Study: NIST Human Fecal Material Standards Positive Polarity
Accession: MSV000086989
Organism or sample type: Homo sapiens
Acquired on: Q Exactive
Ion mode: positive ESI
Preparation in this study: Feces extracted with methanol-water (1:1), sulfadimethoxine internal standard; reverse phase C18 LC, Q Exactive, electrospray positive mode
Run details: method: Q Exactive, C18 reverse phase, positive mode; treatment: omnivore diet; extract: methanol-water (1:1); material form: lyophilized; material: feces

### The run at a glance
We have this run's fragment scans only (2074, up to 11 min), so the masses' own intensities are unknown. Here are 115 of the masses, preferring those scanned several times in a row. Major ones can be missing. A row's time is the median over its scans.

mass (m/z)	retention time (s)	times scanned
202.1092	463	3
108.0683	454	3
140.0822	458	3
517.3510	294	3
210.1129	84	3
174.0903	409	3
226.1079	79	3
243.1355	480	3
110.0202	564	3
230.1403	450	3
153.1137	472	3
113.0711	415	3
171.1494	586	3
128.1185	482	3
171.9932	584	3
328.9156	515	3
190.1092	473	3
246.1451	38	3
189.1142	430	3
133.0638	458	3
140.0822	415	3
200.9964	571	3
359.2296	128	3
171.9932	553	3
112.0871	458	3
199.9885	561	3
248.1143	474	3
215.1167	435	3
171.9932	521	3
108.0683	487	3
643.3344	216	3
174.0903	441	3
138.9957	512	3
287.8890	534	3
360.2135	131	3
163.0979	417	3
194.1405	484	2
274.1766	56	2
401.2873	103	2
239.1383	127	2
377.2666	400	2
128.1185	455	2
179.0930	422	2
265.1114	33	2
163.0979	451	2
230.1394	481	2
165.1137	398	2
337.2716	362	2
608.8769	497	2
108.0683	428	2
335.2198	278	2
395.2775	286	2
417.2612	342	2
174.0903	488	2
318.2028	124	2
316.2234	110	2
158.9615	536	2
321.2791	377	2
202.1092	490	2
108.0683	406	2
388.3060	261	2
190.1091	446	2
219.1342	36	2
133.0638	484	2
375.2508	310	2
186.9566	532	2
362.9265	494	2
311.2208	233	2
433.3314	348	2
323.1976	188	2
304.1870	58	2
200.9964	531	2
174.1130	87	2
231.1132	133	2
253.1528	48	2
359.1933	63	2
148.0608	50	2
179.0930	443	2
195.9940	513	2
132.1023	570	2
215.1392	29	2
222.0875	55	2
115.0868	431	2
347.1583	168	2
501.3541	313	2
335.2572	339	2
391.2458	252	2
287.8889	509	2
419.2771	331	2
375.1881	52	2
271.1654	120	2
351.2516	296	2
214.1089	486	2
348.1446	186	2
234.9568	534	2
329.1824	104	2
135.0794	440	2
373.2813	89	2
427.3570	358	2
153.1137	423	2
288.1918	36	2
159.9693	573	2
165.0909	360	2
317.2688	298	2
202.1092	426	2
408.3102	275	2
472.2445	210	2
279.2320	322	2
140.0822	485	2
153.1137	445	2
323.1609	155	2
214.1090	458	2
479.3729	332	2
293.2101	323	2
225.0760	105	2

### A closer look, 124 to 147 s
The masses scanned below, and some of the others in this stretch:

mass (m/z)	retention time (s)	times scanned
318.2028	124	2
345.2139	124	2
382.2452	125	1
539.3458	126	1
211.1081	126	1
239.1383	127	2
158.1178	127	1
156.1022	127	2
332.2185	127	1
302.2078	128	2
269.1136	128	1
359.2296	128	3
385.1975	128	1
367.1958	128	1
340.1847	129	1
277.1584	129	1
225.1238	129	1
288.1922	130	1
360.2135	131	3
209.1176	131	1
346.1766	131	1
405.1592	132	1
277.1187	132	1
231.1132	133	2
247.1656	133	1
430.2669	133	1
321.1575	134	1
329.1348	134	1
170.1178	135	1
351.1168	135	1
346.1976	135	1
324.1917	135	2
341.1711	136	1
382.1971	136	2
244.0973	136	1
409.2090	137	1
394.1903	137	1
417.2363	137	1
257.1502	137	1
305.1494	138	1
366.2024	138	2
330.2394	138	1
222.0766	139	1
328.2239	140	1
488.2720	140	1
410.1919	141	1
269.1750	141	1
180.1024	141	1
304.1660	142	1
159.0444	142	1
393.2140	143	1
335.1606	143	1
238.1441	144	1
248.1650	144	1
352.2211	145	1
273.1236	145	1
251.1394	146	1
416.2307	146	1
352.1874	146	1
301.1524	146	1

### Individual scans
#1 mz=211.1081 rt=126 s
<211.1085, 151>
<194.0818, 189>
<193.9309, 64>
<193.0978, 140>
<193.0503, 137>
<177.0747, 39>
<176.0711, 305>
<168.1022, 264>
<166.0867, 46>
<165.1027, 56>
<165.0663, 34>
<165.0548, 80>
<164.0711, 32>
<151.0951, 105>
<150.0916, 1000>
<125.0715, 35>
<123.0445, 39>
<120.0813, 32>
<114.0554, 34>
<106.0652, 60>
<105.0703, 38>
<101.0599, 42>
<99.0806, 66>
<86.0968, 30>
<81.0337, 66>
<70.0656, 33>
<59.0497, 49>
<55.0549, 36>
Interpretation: The ion is C10H15N2O3+.
Fragment ions: 59.0497: C3H7O+; 81.0337: C5H5O+; 99.0806: C6H11O+; 101.0599: C5H9O2+; 106.0652: C7H8N+; 150.0916: C9H12NO+; 165.0548: C9H9O3+; 165.1027: C9H13N2O+; 166.0867: C9H12NO2+; 168.1022: C9H14NO2+; 176.0711: C10H10NO2+; 193.0978: C10H13N2O2+; 194.0818: C10H12NO3+; 211.1085: precursor

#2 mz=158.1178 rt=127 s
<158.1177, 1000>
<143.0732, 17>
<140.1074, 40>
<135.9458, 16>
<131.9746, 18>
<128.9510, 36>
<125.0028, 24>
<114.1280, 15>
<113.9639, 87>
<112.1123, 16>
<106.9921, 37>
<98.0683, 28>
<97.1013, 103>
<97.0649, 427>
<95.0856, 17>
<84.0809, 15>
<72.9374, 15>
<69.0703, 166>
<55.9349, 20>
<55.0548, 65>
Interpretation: The ion is C8H16NO2+.
Fragment ions: 55.0548: C4H7+; 69.0703: C5H9+; 95.0856: C7H11+; 97.0649: C6H9O+; 97.1013: C7H13+; 140.1074: C8H14NO+; 158.1177: precursor

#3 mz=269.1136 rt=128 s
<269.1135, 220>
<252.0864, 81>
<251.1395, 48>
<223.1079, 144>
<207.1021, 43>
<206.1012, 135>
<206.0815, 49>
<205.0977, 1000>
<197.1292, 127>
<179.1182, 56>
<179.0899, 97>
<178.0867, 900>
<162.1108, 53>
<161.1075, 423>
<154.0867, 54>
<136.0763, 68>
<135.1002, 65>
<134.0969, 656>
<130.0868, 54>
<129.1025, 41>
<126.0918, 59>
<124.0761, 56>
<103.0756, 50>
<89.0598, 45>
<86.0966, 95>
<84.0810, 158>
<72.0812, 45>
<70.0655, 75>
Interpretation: Ion C12H17N2O5+, likely [M+H]+ of C12H16N2O5; structure open. Class: Carboxylic acids and derivatives.
Ranked candidates for C12H16N2O5 [M+H]+: 0.18 NC(CCCCn1c(C=O)ccc1C(=O)O)C(=O)O (in silico); 0.82 other
Fragment ions: 70.0655: C4H8N+; 72.0812: C4H10N+; 84.0810: C5H10N+; 86.0966: C5H12N+; 89.0598: C4H9O2+; 103.0756: C5H11O2+; 124.0761: C7H10NO+; 126.0918: C7H12NO+; 129.1025: C6H13N2O+; 130.0868: C6H12NO2+; 134.0969: C9H12N+; 136.0763: C8H10NO+; 154.0867: C8H12NO2+; 161.1075: C10H13N2+; 178.0867: C10H12NO2+; 179.1182: C10H15N2O+; 197.1292: C10H17N2O2+; 205.0977: C11H13N2O2+; 206.0815: C11H12NO3+; 223.1079: C11H15N2O3+; 252.0864: C12H14NO5+; 269.1135: precursor

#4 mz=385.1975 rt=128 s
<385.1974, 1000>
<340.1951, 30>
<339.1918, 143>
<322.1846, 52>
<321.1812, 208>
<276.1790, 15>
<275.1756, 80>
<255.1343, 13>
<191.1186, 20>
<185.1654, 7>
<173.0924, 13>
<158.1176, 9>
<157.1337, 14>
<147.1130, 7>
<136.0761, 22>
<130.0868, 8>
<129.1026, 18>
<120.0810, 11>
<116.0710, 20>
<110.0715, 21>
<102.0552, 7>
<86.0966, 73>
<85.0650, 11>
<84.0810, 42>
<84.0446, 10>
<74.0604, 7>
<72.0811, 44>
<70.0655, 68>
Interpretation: Formula only (level 4): C18H28N2O7, [M+H]+.
Fragment ions: 70.0655: C4H8N+; 72.0811: C4H10N+; 84.0446: C4H6NO+; 84.0810: C5H10N+; 85.0650: C5H9O+; 86.0966: C5H12N+; 116.0710: C5H10NO2+; 120.0810: C8H10N+; 129.1026: C6H13N2O+; 136.0761: C8H10NO+; 157.1337: C8H17N2O+; 158.1176: C8H16NO2+; 173.0924: C7H13N2O3+; 191.1186: C11H15N2O+; 255.1343: C12H19N2O4+; 275.1756: C16H23N2O2+; 321.1812: C17H25N2O4+; 339.1918: C17H27N2O5+; 385.1974: precursor

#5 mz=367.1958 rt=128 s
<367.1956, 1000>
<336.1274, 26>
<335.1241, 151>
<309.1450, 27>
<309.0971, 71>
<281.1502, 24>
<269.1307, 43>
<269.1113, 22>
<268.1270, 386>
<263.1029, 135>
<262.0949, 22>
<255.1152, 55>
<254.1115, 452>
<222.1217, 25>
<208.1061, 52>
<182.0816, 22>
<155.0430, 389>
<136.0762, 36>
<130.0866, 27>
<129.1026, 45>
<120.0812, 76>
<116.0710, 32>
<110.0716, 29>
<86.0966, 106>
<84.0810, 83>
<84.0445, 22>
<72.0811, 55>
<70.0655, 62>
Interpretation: Ion C15H28N4NaO5+, likely [M+Na]+ of C15H28N4O5; structure open.
Fragment ions: 70.0655: C4H8N+; 72.0811: C4H10N+; 84.0445: C4H6NO+; 84.0810: C5H10N+; 86.0966: C5H12N+; 110.0716: C5H8N3+; 116.0710: C5H10NO2+; 120.0812: C8H10N+; 129.1026: C6H13N2O+; 130.0866: C6H12NO2+; 136.0762: C8H10NO+; 155.0430: C4H8N2NaO3+; 182.0816: C9H12NO3+; 208.1061: C8H15N3NaO2+; 222.1217: C9H17N3NaO2+; 254.1115: C9H17N3NaO4+; 268.1270: C10H19N3NaO4+; 269.1113: C10H18N2NaO5+; 281.1502: C14H21N2O4+; 367.1956: precursor

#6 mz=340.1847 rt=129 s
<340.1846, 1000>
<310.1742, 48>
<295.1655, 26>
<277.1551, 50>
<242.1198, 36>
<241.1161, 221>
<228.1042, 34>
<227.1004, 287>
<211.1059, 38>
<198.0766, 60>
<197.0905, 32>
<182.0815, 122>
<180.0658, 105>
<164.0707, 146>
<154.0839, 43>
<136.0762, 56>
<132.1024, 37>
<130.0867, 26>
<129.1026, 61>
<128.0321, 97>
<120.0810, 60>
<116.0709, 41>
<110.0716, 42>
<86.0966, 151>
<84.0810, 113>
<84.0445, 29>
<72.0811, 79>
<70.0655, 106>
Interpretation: Ion C14H27N3NaO5+, likely [M+Na]+ of C14H27N3O5; structure open.
Fragment ions: 70.0655: C4H8N+; 72.0811: C4H10N+; 84.0445: C4H6NO+; 84.0810: C5H10N+; 86.0966: C5H12N+; 110.0716: C5H8N3+; 116.0709: C5H10NO2+; 120.0810: C8H10N+; 128.0321: C3H7NNaO3+; 129.1026: C6H13N2O+; 130.0867: C6H12NO2+; 132.1024: C6H14NO2+; 136.0762: C8H10NO+; 154.0839: C6H13NNaO2+; 164.0707: C9H10NO2+; 180.0658: C9H10NO3+; 182.0815: C9H12NO3+; 197.0905: C7H14N2NaO3+; 198.0766: C9H12NO4+; 211.1059: C8H16N2NaO3+; 227.1004: C8H16N2NaO4+; 241.1161: C9H18N2NaO4+; 310.1742: C13H25N3NaO4+; 340.1846: precursor

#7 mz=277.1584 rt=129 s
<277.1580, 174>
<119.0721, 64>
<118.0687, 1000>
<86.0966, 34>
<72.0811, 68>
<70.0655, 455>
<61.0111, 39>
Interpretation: Level 3: related to the [M+H]+ ion of Met-Leu, CSCCC(N)C(=O)NC(CC(C)C)C(=O)O, with +CH2 (+14.0157 Da). So [M+H]+ of C12H24N2O3S. Probably one more CH2 (methylated form or homolog); the site is not known. The link is tentative.
Fragment ions: 61.0111: C2H5S+; 70.0655: C4H8N+; 86.0966: C5H12N+; 118.0687: C5H12NS+; 277.1580: precursor

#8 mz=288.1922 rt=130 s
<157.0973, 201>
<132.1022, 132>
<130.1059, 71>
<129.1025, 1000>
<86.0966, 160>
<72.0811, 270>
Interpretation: Ion C13H26N3O4+, likely [M+H]+ of C13H25N3O4; structure open.
Ranked candidates for C13H25N3O4 [M+H]+: 0.32 Gly-Val-Leu, CC(C)CC(NC(=O)C(NC(=O)CN)C(C)C)C(=O)O; 0.07 Gly-Val-Ile, CCC(C)C(NC(=O)C(NC(=O)CN)C(C)C)C(=O)O; 0.61 other
Fragment ions: 72.0811: C4H10N+; 86.0966: C5H12N+; 129.1025: C6H13N2O+; 132.1022: C6H14NO2+; 157.0973: C7H13N2O2+

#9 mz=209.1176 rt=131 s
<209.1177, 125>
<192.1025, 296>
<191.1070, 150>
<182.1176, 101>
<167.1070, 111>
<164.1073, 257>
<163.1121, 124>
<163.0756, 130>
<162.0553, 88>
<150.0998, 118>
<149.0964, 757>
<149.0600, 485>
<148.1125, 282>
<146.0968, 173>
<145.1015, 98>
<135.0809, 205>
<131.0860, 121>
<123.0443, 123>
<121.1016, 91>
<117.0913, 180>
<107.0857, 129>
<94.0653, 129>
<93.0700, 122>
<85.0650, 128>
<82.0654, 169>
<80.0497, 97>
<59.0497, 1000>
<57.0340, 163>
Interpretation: The ion is C12H17O3+.
Fragment ions: 57.0340: C3H5O+; 59.0497: C3H7O+; 85.0650: C5H9O+; 93.0700: C7H9+; 107.0857: C8H11+; 117.0913: C6H13O2+; 121.1016: C9H13+; 123.0443: C7H7O2+; 131.0860: C10H11+; 135.0809: C9H11O+; 145.1015: C11H13+; 149.0600: C9H9O2+; 149.0964: C10H13O+; 163.0756: C10H11O2+; 163.1121: C11H15O+; 167.1070: C10H15O2+; 191.1070: C12H15O2+; 209.1177: precursor

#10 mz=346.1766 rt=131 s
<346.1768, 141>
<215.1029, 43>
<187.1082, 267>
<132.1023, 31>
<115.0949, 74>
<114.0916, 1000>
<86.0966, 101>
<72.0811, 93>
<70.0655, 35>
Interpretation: The ion is C18H24N3O4+.
Fragment ions: 72.0811: C4H10N+; 86.0966: C5H12N+; 114.0916: C6H12NO+; 187.1082: C8H15N2O3+; 215.1029: C9H15N2O4+; 346.1768: precursor

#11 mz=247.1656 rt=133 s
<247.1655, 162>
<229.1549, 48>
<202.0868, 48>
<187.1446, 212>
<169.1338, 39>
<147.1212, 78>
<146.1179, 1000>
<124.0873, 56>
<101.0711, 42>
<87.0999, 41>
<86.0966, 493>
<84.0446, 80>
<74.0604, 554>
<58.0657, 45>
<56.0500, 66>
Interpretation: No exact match. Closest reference: Thr-Ile, CCC(C)C(NC(=O)C(N)C(C)O)C(=O)O ([M+H]+ 233.1496), shifted by +14.0157 (+CH2). Likely C11H22N2O4, observed as [M+H]+. Likely change: one more CH2 (methylated form or homolog). The formula is firmer than the structure.
Fragment ions: 56.0500: C3H6N+; 58.0657: C3H8N+; 74.0604: C3H8NO+; 84.0446: C4H6NO+; 86.0966: C5H12N+; 101.0711: C4H9N2O+; 146.1179: C7H16NO2+; 169.1338: C9H17N2O+; 187.1446: C9H19N2O2+; 229.1549: C11H21N2O3+; 247.1655: precursor

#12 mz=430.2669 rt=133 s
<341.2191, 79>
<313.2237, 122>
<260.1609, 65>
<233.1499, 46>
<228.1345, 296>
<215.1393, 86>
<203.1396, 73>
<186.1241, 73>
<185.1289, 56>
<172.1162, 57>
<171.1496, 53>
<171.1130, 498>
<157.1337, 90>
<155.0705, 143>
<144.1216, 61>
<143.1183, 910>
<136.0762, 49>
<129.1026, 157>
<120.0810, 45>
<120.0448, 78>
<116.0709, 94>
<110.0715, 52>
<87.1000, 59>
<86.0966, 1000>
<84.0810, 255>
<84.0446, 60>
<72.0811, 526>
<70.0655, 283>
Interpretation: Ion C19H36N5O6+, likely [M+H]+ of C19H35N5O6; structure open.
Fragment ions: 70.0655: C4H8N+; 72.0811: C4H10N+; 84.0446: C4H6NO+; 84.0810: C5H10N+; 86.0966: C5H12N+; 110.0715: C5H8N3+; 116.0709: C5H10NO2+; 120.0448: C7H6NO+; 120.0810: C8H10N+; 129.1026: C6H13N2O+; 136.0762: C8H10NO+; 143.1183: C7H15N2O+; 155.0705: C8H11O3+; 157.1337: C8H17N2O+; 171.1130: C8H15N2O2+; 171.1496: C9H19N2O+; 185.1289: C9H17N2O2+; 186.1241: C8H16N3O2+; 203.1396: C9H19N2O3+; 215.1393: C10H19N2O3+; 228.1345: C10H18N3O3+; 233.1499: C10H21N2O4+; 260.1609: C11H22N3O4+; 313.2237: C15H29N4O3+; 341.2191: C16H29N4O4+

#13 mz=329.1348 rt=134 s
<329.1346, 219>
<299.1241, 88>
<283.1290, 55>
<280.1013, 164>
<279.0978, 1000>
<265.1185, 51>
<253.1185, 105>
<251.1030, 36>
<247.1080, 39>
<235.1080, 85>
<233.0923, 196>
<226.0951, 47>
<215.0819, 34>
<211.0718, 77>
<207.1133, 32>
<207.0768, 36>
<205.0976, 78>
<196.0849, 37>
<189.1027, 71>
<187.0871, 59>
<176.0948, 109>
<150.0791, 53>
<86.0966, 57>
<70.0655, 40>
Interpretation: Ion C14H21N2O7+, likely [M+H]+ of C14H20N2O7; structure open. Class: Carboxylic acids and derivatives.
Ranked candidates for C14H20N2O7 [M+H]+: 0.21 CC=C(NC1=C(OC)C(=NCC(=O)O)CC(O)(CO)C1)C(=O)O; 0.07 COC1=C(NC(C(=O)O)C(C)O)C=C(CO)CC1=NCC(=O)O (in silico); 0.72 other
Fragment ions: 70.0655: C4H8N+; 86.0966: C5H12N+; 176.0948: C10H12N2O+•; 187.0871: C11H11N2O+; 189.1027: C11H13N2O+; 205.0976: C11H13N2O2+; 211.0718: C9H11N2O4+; 233.0923: C12H13N2O3+; 235.1080: C12H15N2O3+; 253.1185: C12H17N2O4+; 265.1185: C13H17N2O4+; 279.0978: C13H15N2O5+; 283.1290: C13H19N2O5+; 299.1241: C13H19N2O6+; 329.1346: precursor

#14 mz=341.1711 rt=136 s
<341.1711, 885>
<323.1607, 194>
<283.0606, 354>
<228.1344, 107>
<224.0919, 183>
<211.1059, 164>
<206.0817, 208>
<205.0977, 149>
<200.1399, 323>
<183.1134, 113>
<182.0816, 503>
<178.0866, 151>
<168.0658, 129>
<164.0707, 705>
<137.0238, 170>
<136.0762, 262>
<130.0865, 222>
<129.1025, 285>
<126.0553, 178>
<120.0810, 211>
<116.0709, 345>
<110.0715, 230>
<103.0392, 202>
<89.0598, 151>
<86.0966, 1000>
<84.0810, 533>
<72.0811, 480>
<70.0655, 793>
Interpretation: Best ion formula, uncertain: C16H25N2O6+.
Fragment ions: 70.0655: C4H8N+; 72.0811: C4H10N+; 84.0810: C5H10N+; 86.0966: C5H12N+; 89.0598: C4H9O2+; 103.0392: C4H7O3+; 116.0709: C5H10NO2+; 120.0810: C8H10N+; 126.0553: C6H8NO2+; 129.1025: C6H13N2O+; 130.0865: C6H12NO2+; 136.0762: C8H10NO+; 137.0238: C7H5O3+; 164.0707: C9H10NO2+; 168.0658: C8H10NO3+; 178.0866: C10H12NO2+; 182.0816: C9H12NO3+; 183.1134: C9H15N2O2+; 205.0977: C11H13N2O2+; 206.0817: C11H12NO3+; 224.0919: C11H14NO4+; 323.1607: C16H23N2O5+; 341.1711: precursor

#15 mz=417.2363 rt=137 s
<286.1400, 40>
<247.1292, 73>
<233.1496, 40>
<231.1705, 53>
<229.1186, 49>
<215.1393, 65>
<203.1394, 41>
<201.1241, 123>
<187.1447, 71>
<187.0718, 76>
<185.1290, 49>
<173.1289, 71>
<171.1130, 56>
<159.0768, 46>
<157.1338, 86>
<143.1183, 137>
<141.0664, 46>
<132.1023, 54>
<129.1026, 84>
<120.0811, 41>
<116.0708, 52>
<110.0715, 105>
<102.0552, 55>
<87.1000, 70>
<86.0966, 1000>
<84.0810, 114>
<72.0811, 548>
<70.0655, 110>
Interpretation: Ion C18H33N4O7+, likely [M+H]+ of C18H32N4O7; structure open.
Fragment ions: 70.0655: C4H8N+; 72.0811: C4H10N+; 84.0810: C5H10N+; 86.0966: C5H12N+; 102.0552: C4H8NO2+; 110.0715: C5H8N3+; 116.0708: C5H10NO2+; 120.0811: C8H10N+; 129.1026: C6H13N2O+; 132.1023: C6H14NO2+; 141.0664: C6H9N2O2+; 143.1183: C7H15N2O+; 157.1338: C8H17N2O+; 159.0768: C6H11N2O3+; 171.1130: C8H15N2O2+; 173.1289: C8H17N2O2+; 185.1290: C9H17N2O2+; 187.0718: C7H11N2O4+; 187.1447: C9H19N2O2+; 201.1241: C9H17N2O3+; 203.1394: C9H19N2O3+; 215.1393: C10H19N2O3+; 229.1186: C10H17N2O4+; 231.1705: C11H23N2O3+; 233.1496: C10H21N2O4+; 247.1292: C10H19N2O5+; 286.1400: C12H20N3O5+

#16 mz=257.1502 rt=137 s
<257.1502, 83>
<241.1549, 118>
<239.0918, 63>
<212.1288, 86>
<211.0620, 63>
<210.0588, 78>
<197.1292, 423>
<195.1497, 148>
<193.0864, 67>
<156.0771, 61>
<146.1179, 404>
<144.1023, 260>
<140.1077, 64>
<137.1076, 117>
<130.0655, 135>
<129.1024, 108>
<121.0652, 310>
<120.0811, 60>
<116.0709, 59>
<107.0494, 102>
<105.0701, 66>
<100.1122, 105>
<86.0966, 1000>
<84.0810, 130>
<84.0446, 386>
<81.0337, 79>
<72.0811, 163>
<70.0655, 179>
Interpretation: Best ion formula, uncertain: C12H21N2O4+. This ion alone may not settle the call.
Fragment ions: 70.0655: C4H8N+; 72.0811: C4H10N+; 81.0337: C5H5O+; 84.0446: C4H6NO+; 84.0810: C5H10N+; 86.0966: C5H12N+; 100.1122: C6H14N+; 105.0701: C8H9+; 107.0494: C7H7O+; 116.0709: C5H10NO2+; 120.0811: C8H10N+; 121.0652: C8H9O+; 129.1024: C6H13N2O+; 130.0655: C9H8N+; 137.1076: C8H13N2+; 140.1077: C8H14NO+; 144.1023: C7H14NO2+; 146.1179: C7H16NO2+; 193.0864: C11H13O3+; 195.1497: C11H19N2O+; 197.1292: C10H17N2O2+; 212.1288: C11H18NO3+; 257.1502: precursor

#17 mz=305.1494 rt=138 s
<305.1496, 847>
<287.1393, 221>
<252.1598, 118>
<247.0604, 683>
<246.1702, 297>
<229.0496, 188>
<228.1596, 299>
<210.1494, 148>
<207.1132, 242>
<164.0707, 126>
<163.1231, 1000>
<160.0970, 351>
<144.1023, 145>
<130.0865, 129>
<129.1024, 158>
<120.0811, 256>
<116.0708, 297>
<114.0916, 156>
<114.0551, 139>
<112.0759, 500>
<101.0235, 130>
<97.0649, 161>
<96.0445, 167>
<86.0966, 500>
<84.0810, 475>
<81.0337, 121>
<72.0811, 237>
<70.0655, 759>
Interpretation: Best ion formula, uncertain: C16H21N2O4+. This ion alone may not settle the call.
Fragment ions: 70.0655: C4H8N+; 72.0811: C4H10N+; 81.0337: C5H5O+; 84.0810: C5H10N+; 86.0966: C5H12N+; 96.0445: C5H6NO+; 97.0649: C6H9O+; 101.0235: C4H5O3+; 112.0759: C6H10NO+; 114.0551: C5H8NO2+; 114.0916: C6H12NO+; 116.0708: C5H10NO2+; 120.0811: C8H10N+; 129.1024: C6H13N2O+; 130.0865: C6H12NO2+; 144.1023: C7H14NO2+; 160.0970: C7H14NO3+; 163.1231: C10H15N2+; 164.0707: C9H10NO2+; 207.1132: C11H15N2O2+; 287.1393: C16H19N2O3+; 305.1496: precursor

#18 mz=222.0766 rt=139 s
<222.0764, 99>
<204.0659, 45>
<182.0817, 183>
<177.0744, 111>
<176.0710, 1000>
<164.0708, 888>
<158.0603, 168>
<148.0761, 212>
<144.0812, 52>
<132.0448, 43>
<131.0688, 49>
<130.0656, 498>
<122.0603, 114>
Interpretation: Ion C11H12NO4+, likely [M+H]+ of C11H11NO4; structure open.
Fragment ions: 122.0603: C7H8NO+; 130.0656: C9H8N+; 132.0448: C8H6NO+; 144.0812: C10H10N+; 148.0761: C9H10NO+; 158.0603: C10H8NO+; 164.0708: C9H10NO2+; 176.0710: C10H10NO2+; 204.0659: C11H10NO3+; 222.0764: precursor

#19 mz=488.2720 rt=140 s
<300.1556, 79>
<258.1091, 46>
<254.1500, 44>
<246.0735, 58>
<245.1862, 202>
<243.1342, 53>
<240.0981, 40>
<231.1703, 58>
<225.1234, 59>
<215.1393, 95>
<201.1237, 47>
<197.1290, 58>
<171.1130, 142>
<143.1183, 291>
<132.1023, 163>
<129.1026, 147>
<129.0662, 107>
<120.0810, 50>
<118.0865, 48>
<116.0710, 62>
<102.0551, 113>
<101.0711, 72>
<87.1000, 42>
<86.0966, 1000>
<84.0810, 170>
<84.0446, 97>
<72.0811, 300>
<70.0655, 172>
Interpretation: Ion C21H38N5O8+, likely [M+H]+ of C21H37N5O8; structure open.
Fragment ions: 70.0655: C4H8N+; 72.0811: C4H10N+; 84.0446: C4H6NO+; 84.0810: C5H10N+; 86.0966: C5H12N+; 101.0711: C4H9N2O+; 102.0551: C4H8NO2+; 116.0710: C5H10NO2+; 118.0865: C5H12NO2+; 120.0810: C8H10N+; 129.0662: C5H9N2O2+; 129.1026: C6H13N2O+; 132.1023: C6H14NO2+; 143.1183: C7H15N2O+; 171.1130: C8H15N2O2+; 197.1290: C10H17N2O2+; 201.1237: C9H17N2O3+; 215.1393: C10H19N2O3+; 225.1234: C11H17N2O3+; 231.1703: C11H23N2O3+; 243.1342: C11H19N2O4+; 245.1862: C12H25N2O3+; 254.1500: C12H20N3O3+; 258.1091: C10H16N3O5+; 300.1556: C13H22N3O5+

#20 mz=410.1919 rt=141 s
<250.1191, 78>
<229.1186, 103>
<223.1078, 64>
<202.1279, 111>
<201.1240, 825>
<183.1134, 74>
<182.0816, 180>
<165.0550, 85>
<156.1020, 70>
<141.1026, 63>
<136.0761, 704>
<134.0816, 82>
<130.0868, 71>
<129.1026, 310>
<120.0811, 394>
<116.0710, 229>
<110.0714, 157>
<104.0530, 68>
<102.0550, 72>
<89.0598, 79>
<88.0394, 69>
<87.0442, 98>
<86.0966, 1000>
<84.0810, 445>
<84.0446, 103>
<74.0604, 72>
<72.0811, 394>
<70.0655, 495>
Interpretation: Tentatively Asp-Ile-Tyr, CCC(C)C(NC(=O)C(N)CC(=O)O)C(=O)NC(Cc1ccc(O)cc1)C(=O)O or a related isomer (C19H27N3O7, [M+H]+). Class: Polypeptides.
Ranked candidates for C19H27N3O7 [M+H]+: 0.32 Asp-Ile-Tyr, CCC(C)C(NC(=O)C(N)CC(=O)O)C(=O)NC(Cc1ccc(O)cc1)C(=O)O; 0.08 Asp-Leu-Tyr, CC(C)CC(NC(=O)C(N)CC(=O)O)C(=O)NC(Cc1ccc(O)cc1)C(=O)O; 0.60 other
Fragment ions: 70.0655: C4H8N+; 72.0811: C4H10N+; 74.0604: C3H8NO+; 84.0446: C4H6NO+; 84.0810: C5H10N+; 86.0966: C5H12N+; 87.0442: C4H7O2+; 88.0394: C3H6NO2+; 89.0598: C4H9O2+; 102.0550: C4H8NO2+; 110.0714: C5H8N3+; 116.0710: C5H10NO2+; 120.0811: C8H10N+; 129.1026: C6H13N2O+; 130.0868: C6H12NO2+; 134.0816: C5H12NO3+; 136.0761: C8H10NO+; 141.1026: C7H13N2O+; 156.1020: C8H14NO2+; 165.0550: C9H9O3+; 182.0816: C9H12NO3+; 183.1134: C9H15N2O2+; 201.1240: C9H17N2O3+; 223.1078: C11H15N2O3+; 229.1186: C10H17N2O4+; 250.1191: C12H16N3O3+

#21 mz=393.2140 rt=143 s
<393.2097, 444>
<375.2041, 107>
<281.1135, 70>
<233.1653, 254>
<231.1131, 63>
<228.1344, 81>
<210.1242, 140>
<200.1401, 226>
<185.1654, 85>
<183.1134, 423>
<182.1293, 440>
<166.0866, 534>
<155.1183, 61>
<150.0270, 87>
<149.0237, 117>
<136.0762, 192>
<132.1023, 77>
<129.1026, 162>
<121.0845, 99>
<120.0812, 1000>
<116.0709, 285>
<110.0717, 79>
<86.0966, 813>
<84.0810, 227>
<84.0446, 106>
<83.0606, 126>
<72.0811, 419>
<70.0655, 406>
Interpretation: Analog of Glu-Val-Phe (CC(C)C(N=C(O)C(N)CCC(=O)O)C(O)=NC(Cc1ccccc1)C(=O)O); mass difference -0.9840, +HN -O. Ion C19H29N4O5+, neutral C19H28N4O5. The link is tentative.
Fragment ions: 70.0655: C4H8N+; 72.0811: C4H10N+; 83.0606: C4H7N2+; 84.0446: C4H6NO+; 84.0810: C5H10N+; 86.0966: C5H12N+; 110.0717: C5H8N3+; 116.0709: C5H10NO2+; 120.0812: C8H10N+; 129.1026: C6H13N2O+; 136.0762: C8H10NO+; 155.1183: C8H15N2O+; 166.0866: C9H12NO2+; 182.1293: C9H16N3O+; 183.1134: C9H15N2O2+; 185.1654: C10H21N2O+; 200.1401: C9H18N3O2+; 210.1242: C10H16N3O2+; 228.1344: C10H18N3O3+; 393.2097: precursor

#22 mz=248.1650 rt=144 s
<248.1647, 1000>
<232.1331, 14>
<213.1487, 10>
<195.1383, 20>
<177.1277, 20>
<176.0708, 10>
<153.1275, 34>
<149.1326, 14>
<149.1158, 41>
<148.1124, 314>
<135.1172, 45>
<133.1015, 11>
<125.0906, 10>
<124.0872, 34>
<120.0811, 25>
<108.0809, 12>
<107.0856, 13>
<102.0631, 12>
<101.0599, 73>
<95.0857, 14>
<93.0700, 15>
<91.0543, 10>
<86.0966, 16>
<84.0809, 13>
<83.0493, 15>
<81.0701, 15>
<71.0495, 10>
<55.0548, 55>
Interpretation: The ion is C15H22NO2+.
Fragment ions: 55.0548: C4H7+; 81.0701: C6H9+; 83.0493: C5H7O+; 84.0809: C5H10N+; 86.0966: C5H12N+; 93.0700: C7H9+; 95.0857: C7H11+; 101.0599: C5H9O2+; 107.0856: C8H11+; 120.0811: C8H10N+; 135.1172: C10H15+; 148.1124: C10H14N+; 149.1326: C11H17+; 153.1275: C10H17O+; 177.1277: C12H17O+; 195.1383: C12H19O2+; 232.1331: C14H18NO2+; 248.1647: precursor

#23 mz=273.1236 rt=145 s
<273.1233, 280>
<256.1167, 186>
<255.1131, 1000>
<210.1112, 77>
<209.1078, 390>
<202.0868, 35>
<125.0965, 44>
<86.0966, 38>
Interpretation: Ion C15H17N2O3+, likely [M+H]+ of C15H16N2O3; structure open. Class: Carboxylic acids and derivatives.
Fragment ions: 125.0965: C8H13O+; 209.1078: C14H13N2+; 255.1131: C15H15N2O2+; 273.1233: precursor

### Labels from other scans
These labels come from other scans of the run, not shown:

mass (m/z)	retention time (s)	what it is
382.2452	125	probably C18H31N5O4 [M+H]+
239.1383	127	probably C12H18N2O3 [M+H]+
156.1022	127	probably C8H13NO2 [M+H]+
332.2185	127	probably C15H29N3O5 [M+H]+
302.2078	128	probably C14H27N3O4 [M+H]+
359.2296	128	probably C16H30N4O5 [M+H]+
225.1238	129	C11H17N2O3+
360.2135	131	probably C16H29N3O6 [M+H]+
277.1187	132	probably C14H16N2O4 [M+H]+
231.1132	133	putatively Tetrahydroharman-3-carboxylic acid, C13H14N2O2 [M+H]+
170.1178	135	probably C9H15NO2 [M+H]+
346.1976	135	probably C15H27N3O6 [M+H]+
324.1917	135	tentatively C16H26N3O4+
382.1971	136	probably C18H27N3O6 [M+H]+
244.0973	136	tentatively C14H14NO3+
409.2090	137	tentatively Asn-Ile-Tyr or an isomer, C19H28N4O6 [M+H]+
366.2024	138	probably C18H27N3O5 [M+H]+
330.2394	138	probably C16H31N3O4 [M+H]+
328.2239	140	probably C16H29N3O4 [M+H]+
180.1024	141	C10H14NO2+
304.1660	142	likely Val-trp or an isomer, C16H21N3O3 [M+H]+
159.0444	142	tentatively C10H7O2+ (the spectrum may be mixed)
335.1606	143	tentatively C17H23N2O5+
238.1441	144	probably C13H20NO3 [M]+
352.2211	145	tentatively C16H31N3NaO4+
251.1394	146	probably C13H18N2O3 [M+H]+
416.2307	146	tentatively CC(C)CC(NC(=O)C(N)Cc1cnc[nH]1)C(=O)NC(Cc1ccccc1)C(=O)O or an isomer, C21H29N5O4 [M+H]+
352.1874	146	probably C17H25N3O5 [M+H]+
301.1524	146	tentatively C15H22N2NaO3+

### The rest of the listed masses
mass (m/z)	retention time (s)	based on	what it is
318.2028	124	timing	probably [M+H]+ of the molecule that gives 340.1847 (C14H27N3O5)
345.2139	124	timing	probably [M+H]+ of the molecule that gives 367.1958 (C15H28N4O5)
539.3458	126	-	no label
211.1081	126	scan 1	C10H15N2O3+
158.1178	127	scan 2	C8H16NO2+
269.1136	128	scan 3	probably C12H16N2O5 [M+H]+
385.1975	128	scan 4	probably C18H28N2O7 [M+H]+
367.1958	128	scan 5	probably C15H28N4O5 [M+Na]+
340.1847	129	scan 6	probably C14H27N3O5 [M+Na]+
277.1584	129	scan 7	probably C12H24N2O3S [M+H]+
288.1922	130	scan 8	probably C13H25N3O4 [M+H]+
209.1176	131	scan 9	C12H17O3+
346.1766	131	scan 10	C18H24N3O4+
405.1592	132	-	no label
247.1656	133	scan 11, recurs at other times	probably C11H22N2O4 [M+H]+ (perhaps background, or a peak's tail)
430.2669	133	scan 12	probably C19H35N5O6 [M+H]+
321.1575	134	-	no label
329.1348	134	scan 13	probably C14H20N2O7 [M+H]+
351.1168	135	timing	probably [M+Na]+ of the molecule that gives 329.1348 (C14H20N2O7)
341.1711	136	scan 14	tentatively C16H25N2O6+
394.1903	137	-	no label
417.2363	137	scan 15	probably C18H32N4O7 [M+H]+
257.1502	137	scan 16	tentatively C12H21N2O4+
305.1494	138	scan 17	tentatively C16H21N2O4+
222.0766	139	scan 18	probably C11H11NO4 [M+H]+
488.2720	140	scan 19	probably C21H37N5O8 [M+H]+
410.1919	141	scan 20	tentatively Asp-Ile-Tyr or an isomer, C19H27N3O7 [M+H]+
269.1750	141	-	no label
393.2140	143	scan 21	C19H29N4O5+
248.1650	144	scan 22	C15H22NO2+
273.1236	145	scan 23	probably C15H16N2O3 [M+H]+

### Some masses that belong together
- At 128 s, 2 masses probably come from one molecule, C15H28N4O5: 367.1958 [M+Na]+ and 345.2139 [M+H]+.
- At 129 s, 2 masses probably come from one molecule, C14H27N3O5: 340.1847 [M+Na]+ and 318.2028 [M+H]+.
- At 134 s, 2 masses probably come from one molecule, C14H20N2O7: 329.1348 [M+H]+ and 351.1168 [M+Na]+.